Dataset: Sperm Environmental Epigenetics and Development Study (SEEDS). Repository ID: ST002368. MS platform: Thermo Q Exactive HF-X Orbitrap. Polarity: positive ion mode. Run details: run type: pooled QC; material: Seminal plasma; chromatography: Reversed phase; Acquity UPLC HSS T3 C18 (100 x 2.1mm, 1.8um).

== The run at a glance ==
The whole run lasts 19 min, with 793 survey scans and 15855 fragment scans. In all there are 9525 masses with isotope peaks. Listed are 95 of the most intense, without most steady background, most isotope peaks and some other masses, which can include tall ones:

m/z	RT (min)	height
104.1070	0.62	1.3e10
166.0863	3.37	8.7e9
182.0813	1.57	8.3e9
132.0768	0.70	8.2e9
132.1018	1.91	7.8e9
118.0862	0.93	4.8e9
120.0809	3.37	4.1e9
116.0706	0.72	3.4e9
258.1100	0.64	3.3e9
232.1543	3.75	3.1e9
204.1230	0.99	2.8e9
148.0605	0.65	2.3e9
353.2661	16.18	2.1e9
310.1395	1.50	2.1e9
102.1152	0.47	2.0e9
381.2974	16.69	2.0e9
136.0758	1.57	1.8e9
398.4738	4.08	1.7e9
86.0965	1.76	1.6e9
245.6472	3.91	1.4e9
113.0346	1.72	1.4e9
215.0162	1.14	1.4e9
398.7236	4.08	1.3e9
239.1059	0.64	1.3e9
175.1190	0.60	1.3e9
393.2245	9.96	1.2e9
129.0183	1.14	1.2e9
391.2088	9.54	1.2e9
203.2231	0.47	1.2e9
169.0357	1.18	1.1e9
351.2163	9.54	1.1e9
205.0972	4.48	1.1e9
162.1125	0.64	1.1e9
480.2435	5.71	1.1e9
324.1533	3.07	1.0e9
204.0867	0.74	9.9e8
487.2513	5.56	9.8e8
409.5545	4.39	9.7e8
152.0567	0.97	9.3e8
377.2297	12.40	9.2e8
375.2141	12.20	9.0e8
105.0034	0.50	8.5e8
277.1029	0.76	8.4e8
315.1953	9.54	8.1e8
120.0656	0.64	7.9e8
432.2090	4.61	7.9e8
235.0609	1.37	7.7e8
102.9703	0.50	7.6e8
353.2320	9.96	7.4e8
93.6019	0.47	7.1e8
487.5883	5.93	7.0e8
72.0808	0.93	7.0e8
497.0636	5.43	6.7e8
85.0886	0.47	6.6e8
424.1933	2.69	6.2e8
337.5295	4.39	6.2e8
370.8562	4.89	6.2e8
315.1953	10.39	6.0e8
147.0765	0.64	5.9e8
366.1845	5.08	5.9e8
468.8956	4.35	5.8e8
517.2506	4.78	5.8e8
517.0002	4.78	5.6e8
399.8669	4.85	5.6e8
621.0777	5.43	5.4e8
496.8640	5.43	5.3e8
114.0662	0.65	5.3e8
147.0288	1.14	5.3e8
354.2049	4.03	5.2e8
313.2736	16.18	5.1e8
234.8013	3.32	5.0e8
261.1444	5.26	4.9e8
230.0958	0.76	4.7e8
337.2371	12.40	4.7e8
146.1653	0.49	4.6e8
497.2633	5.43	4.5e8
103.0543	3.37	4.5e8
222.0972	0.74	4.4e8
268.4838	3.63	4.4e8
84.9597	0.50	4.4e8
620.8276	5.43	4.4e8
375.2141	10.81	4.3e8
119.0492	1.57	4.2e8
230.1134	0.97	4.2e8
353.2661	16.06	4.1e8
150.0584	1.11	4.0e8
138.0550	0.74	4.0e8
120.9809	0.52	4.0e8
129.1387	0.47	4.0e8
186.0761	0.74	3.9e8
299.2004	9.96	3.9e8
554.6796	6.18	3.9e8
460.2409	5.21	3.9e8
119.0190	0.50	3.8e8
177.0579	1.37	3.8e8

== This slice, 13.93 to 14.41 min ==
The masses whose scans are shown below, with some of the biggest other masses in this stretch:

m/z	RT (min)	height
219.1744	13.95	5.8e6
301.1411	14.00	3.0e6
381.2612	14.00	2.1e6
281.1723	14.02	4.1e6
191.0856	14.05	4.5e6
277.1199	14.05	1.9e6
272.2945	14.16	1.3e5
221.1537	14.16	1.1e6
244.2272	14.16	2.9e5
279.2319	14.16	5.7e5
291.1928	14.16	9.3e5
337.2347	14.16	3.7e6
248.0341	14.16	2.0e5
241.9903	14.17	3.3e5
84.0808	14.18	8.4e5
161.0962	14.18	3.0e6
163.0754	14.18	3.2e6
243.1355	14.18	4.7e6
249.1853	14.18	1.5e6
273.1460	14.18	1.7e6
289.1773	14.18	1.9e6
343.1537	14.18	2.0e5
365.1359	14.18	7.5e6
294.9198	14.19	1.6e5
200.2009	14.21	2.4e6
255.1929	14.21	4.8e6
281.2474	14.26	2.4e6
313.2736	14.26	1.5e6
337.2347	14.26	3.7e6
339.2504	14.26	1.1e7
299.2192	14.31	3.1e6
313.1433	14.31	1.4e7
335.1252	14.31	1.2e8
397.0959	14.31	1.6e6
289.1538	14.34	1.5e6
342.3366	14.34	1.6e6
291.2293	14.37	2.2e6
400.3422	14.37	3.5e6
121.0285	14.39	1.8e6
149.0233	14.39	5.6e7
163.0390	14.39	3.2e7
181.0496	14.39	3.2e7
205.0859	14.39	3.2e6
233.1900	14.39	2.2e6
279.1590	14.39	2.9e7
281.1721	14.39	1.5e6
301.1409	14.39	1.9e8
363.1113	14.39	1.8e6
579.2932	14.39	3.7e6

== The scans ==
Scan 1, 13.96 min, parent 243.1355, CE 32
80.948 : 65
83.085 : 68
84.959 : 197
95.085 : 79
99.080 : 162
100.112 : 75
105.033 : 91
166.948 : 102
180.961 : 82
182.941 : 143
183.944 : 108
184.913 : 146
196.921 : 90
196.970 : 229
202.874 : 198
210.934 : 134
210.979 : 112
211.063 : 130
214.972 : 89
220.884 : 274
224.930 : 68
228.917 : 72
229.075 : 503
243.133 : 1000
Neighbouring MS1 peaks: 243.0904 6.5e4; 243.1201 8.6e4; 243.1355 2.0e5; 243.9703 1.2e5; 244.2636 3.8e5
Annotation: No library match. No confident formula. By mass alone: 100.112 C6H14N+, 95.085 C7H11+, 83.085 C6H11+. The spectrum may be mixed.

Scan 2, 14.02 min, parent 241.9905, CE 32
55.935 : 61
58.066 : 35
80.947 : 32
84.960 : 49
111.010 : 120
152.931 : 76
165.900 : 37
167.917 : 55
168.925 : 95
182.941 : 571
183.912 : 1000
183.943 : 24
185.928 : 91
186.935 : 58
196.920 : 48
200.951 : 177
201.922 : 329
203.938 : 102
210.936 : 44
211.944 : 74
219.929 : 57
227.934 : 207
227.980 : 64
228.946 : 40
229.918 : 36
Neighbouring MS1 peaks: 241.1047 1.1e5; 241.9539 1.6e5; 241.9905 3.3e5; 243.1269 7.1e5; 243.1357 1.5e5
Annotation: Reads as inorganic or metal-containing ion. Estimated probability 0.80.

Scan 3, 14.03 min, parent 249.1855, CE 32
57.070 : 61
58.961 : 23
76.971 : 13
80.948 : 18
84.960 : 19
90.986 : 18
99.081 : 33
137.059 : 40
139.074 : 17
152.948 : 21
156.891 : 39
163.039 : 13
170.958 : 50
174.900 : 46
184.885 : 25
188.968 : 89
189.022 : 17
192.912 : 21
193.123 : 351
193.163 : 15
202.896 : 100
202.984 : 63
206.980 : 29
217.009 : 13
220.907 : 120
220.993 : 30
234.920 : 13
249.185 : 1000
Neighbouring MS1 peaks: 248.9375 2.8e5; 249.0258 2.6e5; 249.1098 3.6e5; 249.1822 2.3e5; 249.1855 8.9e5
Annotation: Likely 3',5'-Bis(tert-butyl)-4'-hydroxyacetophenone, CC(=O)c1cc(C(C)(C)C)c(O)c(C(C)(C)C)c1 (C16H24O2, [M+H]+). The spectrum may be mixed.

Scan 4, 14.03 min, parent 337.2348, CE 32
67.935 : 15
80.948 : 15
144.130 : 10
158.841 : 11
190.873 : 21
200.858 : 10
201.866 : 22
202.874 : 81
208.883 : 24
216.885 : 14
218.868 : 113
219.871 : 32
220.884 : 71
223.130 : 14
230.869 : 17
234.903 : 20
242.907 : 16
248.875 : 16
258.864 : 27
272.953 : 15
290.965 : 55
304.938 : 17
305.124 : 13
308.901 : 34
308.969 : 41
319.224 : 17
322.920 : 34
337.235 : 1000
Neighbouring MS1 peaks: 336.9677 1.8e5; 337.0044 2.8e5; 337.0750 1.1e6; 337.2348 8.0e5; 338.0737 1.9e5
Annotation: Tentative composition C18H34NaO4+. This ion alone may not settle the call. The spectrum may be mixed.

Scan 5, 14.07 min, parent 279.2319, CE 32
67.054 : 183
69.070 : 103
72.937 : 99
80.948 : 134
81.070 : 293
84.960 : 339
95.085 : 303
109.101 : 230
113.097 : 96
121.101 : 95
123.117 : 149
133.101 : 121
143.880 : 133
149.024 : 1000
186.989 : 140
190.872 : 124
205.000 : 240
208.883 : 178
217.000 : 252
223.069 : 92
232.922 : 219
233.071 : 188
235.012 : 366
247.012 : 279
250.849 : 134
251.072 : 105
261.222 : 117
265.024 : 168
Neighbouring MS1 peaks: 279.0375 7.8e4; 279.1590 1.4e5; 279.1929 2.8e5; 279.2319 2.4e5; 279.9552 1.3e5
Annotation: Composition C18H31O2+; not identified further. Some main peaks are unassigned, so the spectrum may be mixed. The spectrum may be mixed.

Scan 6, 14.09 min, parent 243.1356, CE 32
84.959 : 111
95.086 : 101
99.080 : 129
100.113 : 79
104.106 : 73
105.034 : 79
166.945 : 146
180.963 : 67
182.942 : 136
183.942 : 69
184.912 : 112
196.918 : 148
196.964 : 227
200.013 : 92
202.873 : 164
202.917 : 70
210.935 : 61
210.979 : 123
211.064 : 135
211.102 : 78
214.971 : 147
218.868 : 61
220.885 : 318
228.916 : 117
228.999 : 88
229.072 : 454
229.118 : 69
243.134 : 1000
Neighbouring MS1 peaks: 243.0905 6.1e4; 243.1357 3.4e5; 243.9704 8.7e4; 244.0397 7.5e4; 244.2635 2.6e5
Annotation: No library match. No confident formula. By mass alone: 99.080 C6H11O+, 95.086 C7H11+.

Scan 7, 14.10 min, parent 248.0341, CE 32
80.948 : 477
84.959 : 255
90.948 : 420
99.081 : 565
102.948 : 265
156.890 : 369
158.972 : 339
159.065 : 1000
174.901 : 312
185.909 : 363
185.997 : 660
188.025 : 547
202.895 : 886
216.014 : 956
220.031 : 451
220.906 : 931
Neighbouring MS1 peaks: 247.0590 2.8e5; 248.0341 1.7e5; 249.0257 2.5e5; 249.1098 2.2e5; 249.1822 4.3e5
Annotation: Reads as inorganic or metal-containing ion. Estimated probability 0.80.

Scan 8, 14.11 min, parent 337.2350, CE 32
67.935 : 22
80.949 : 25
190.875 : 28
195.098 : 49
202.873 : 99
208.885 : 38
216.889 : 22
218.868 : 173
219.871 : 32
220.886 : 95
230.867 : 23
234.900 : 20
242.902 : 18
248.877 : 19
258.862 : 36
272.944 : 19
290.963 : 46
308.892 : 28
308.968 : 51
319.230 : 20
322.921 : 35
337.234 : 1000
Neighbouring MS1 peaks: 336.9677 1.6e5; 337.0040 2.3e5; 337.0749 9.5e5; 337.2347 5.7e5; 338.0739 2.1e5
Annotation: Composition C18H34NaO4+; not identified further. This ion alone may not settle the call. The spectrum may be mixed.

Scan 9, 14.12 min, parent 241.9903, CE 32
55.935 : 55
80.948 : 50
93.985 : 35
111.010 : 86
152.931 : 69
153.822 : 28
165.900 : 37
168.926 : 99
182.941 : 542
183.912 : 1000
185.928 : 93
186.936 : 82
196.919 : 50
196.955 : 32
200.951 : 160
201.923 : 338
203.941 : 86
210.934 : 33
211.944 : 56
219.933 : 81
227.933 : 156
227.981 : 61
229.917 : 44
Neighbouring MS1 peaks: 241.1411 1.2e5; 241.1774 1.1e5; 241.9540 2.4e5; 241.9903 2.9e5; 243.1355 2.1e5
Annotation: Reads as inorganic or metal-containing ion. Estimated probability 0.80.

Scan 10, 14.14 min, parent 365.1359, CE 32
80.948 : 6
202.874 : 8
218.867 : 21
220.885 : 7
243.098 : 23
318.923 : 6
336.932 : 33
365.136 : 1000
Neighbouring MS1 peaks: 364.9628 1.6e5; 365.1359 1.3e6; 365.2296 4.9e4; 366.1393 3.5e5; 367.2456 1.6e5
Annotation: Composition C20H22NaO5+; not identified further. This ion alone may not settle the call.

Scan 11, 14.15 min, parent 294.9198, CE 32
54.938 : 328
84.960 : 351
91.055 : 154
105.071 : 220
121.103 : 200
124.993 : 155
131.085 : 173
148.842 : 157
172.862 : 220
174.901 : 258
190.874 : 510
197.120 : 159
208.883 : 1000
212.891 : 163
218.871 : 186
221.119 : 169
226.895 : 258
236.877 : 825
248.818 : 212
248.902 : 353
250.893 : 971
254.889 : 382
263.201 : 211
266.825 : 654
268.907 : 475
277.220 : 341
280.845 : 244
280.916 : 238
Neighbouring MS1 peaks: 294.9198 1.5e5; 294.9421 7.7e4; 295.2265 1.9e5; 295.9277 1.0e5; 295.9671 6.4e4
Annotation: Reads as inorganic or metal-containing ion. Estimated probability 0.80. The spectrum may be mixed.

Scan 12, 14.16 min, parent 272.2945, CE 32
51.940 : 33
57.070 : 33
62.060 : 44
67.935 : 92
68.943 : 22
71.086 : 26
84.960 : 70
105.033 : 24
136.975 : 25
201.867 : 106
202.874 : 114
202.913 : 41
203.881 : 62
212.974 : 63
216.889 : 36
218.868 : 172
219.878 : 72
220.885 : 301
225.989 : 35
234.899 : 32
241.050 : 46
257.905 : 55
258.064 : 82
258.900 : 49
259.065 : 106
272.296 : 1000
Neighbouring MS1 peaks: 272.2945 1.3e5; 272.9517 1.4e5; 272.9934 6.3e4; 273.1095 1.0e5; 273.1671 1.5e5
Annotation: Tentative composition C17H38NO+. The call may need more than this one scan. The spectrum may be mixed.

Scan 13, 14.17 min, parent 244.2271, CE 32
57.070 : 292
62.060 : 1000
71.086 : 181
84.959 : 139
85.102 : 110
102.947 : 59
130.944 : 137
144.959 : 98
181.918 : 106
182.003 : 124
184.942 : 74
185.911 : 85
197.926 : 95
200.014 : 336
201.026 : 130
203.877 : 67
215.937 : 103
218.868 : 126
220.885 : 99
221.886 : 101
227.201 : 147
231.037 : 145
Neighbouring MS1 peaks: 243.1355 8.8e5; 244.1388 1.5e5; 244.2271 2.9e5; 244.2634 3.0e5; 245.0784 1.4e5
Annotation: C14H30NO2+; most likely C14H29NO2 as [M+H]+. No structure assigned. Estimated probability 0.99. The spectrum may be mixed.
Peak formulas, by exact mass: 57.070 C4H9+ | 62.060 C2H8NO+ | 71.086 C5H11+ | 85.102 C6H13+ | 227.201 C14H27O2+
Structure candidates for C14H29NO2 [M+H]+, most likely first: N-lauroylethanolamine, CCCCCCCCCCCC(=O)NCCO: 10% | something else: 90%

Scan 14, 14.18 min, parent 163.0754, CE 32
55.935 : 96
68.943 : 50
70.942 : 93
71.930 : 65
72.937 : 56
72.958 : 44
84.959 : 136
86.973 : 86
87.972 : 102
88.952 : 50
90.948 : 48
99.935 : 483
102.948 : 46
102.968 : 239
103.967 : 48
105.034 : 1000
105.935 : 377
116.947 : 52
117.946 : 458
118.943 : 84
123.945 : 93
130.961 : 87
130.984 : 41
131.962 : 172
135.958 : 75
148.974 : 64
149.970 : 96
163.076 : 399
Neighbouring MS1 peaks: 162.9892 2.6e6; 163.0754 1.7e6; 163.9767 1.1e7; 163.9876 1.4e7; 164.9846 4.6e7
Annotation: Composition C10H11O2+; not identified further. Possibly formed in the source. Some main peaks are unassigned, so the spectrum may be mixed. The spectrum may be mixed.

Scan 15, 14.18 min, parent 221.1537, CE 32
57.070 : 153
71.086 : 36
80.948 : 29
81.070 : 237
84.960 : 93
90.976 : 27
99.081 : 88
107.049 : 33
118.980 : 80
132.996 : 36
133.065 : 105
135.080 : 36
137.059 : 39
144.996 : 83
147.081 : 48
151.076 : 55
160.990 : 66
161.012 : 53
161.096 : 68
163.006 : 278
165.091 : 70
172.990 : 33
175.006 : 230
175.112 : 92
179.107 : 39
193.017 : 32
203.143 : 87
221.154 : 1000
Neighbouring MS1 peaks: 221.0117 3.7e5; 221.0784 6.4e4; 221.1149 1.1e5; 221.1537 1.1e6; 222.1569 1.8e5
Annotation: C14H21O2+; most likely C14H20O2 as [M+H]+. No structure assigned. Estimated probability 0.99.
Peak formulas, by exact mass: 57.070 C4H9+ | 71.086 C5H11+ | 81.070 C6H9+ | 99.081 C6H11O+ | 107.049 C7H7O+ | 133.065 C9H9O+ | 135.080 C9H11O+ | 137.059 C8H9O2+ | 147.081 C10H11O+ | 151.076 C9H11O2+ | 161.096 C11H13O+ | 165.091 C10H13O2+ | 175.112 C12H15O+ | 179.107 C11H15O2+ | 203.143 C14H19O+ | 221.154 C14H21O2+ (precursor)

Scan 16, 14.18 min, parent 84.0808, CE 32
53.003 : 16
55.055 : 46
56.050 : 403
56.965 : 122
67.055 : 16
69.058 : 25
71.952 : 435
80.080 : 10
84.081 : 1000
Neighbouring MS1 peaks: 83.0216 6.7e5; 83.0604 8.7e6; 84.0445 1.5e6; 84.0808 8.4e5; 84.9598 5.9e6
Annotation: Composition C5H10N+; not identified further. A better scan would help confirm this. The spectrum may be mixed.

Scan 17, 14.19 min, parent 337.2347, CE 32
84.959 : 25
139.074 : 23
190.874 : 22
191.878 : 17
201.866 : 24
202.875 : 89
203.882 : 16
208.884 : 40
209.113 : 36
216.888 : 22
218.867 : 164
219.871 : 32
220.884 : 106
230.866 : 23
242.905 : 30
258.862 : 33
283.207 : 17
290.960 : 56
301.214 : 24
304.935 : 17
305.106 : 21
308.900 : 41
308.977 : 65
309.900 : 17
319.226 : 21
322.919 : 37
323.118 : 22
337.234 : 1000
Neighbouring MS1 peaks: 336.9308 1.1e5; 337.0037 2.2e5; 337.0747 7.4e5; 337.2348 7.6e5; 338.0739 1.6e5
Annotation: Composition C18H34NaO4+; not identified further. This ion alone may not settle the call. The spectrum may be mixed.

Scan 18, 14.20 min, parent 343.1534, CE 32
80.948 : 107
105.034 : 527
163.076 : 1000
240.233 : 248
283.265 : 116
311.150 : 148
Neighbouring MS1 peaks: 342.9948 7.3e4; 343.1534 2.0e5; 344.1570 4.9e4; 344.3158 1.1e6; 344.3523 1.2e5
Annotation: Tentatively Di(propylene glycol) dibenzoate, CC(COCC(C)OC(=O)c1ccccc1)OC(=O)c1ccccc1 (C20H22O5, [M+H]+). Estimated probability 0.58.
Peak formulas, by exact mass: 105.034 C7H5O+ | 163.076 C10H11O2+
Structure candidates for C20H22O5 [M+H]+, most likely first: Di(propylene glycol) dibenzoate, CC(COCC(C)OC(=O)c1ccccc1)OC(=O)c1ccccc1: 58% | 2-(2-benzoyloxypropoxy)propyl benzoate, CC(COC(=O)c1ccccc1)OCC(C)OC(=O)c1ccccc1: 11% | 3-(3-benzoyloxypropoxy)propyl benzoate, O=C(OCCCOCCCOC(=O)c1ccccc1)c1ccccc1: 10% | 2-(1-benzoyloxypropan-2-yloxy)propyl benzoate, CC(COC(=O)c1ccccc1)OC(C)COC(=O)c1ccccc1: 9% | something else: 12%

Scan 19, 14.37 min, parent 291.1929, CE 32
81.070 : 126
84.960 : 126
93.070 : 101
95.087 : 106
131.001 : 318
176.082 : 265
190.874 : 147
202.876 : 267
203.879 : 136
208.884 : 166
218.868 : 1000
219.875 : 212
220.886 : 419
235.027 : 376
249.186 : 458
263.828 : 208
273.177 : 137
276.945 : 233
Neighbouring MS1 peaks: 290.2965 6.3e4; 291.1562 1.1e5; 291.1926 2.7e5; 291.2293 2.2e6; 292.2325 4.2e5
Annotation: Composition C16H28NaO3+; not identified further. This ion alone may not settle the call. The spectrum may be mixed.

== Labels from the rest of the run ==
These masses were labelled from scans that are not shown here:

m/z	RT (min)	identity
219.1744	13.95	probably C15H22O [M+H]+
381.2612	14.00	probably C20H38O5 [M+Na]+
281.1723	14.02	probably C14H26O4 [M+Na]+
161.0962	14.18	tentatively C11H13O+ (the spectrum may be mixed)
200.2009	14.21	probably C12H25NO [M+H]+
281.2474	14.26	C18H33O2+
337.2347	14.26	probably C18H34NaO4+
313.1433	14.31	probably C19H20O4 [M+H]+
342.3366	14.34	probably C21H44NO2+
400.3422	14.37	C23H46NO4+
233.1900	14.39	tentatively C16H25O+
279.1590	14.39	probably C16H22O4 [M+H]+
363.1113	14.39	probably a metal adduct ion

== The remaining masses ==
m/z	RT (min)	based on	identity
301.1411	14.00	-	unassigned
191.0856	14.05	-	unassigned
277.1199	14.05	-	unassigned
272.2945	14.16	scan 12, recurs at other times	tentatively C17H38NO+ (the spectrum may be mixed) (perhaps background, or a peak's tail)
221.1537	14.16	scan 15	probably C14H20O2 [M+H]+
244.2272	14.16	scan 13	probably C14H29NO2 [M+H]+ (the spectrum may be mixed)
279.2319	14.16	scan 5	probably C18H31O2+ (the spectrum may be mixed)
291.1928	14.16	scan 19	probably C16H28NaO3+ (the spectrum may be mixed)
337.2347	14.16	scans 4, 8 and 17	tentatively C18H34NaO4+ (the spectrum may be mixed)
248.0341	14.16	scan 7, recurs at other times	probably an inorganic or metal-containing ion (perhaps background, or a peak's tail)
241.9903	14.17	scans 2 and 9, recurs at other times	probably an inorganic or metal-containing ion (perhaps background, or a peak's tail)
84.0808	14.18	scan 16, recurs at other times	probably C5H10N+ (the spectrum may be mixed) (perhaps background, or a peak's tail)
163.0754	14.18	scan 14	probably C10H11O2+ (the spectrum may be mixed)
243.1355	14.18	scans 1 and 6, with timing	probably [M+Na]+ of the molecule that gives 221.1537 (C14H20O2)
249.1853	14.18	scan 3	likely 3',5'-Bis(tert-butyl)-4'-hydroxyacetophenone, C16H24O2 [M+H]+ (the spectrum may be mixed), usually a lab contaminant
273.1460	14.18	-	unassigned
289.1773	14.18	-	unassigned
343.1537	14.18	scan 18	tentatively Di(propylene glycol) dibenzoate, C20H22O5 [M+H]+, usually a lab contaminant
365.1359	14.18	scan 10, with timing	probably [M+Na]+ of the molecule that gives 343.1537 (tentatively Di(propylene glycol) dibenzoate), usually a lab contaminant
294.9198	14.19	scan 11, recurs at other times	probably an inorganic or metal-containing ion (perhaps background, or a peak's tail)
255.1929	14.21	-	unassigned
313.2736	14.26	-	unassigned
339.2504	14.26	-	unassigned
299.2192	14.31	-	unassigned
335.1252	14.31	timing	probably [M+Na]+ of the molecule that gives 313.1433 (C19H20O4)
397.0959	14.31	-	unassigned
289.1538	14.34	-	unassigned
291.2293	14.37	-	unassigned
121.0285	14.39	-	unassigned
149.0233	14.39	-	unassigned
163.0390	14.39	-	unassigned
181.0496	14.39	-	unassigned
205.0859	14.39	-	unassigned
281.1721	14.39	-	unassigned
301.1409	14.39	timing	probably [M+Na]+ of the molecule that gives 279.1590 (C16H22O4)
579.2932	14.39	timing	probably [2M+Na]+ of the molecule that gives 279.1590 (C16H22O4)

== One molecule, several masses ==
- At 14.16 min, 2 masses probably come from one molecule, C14H20O2: 221.1537 [M+H]+ and 243.1355 [M+Na]+.
- At 14.18 min, 2 masses probably come from one molecule, tentatively Di(propylene glycol) dibenzoate (C20H22O5), usually a lab contaminant: 343.1537 [M+H]+ and 365.1359 [M+Na]+.
- At 14.31 min, 2 masses probably come from one molecule, C19H20O4: 313.1433 [M+H]+ and 335.1252 [M+Na]+.
- At 14.39 min, 3 masses probably come from one molecule, C16H22O4: 279.1590 [M+H]+, 301.1409 [M+Na]+ and 579.2932 [2M+Na]+.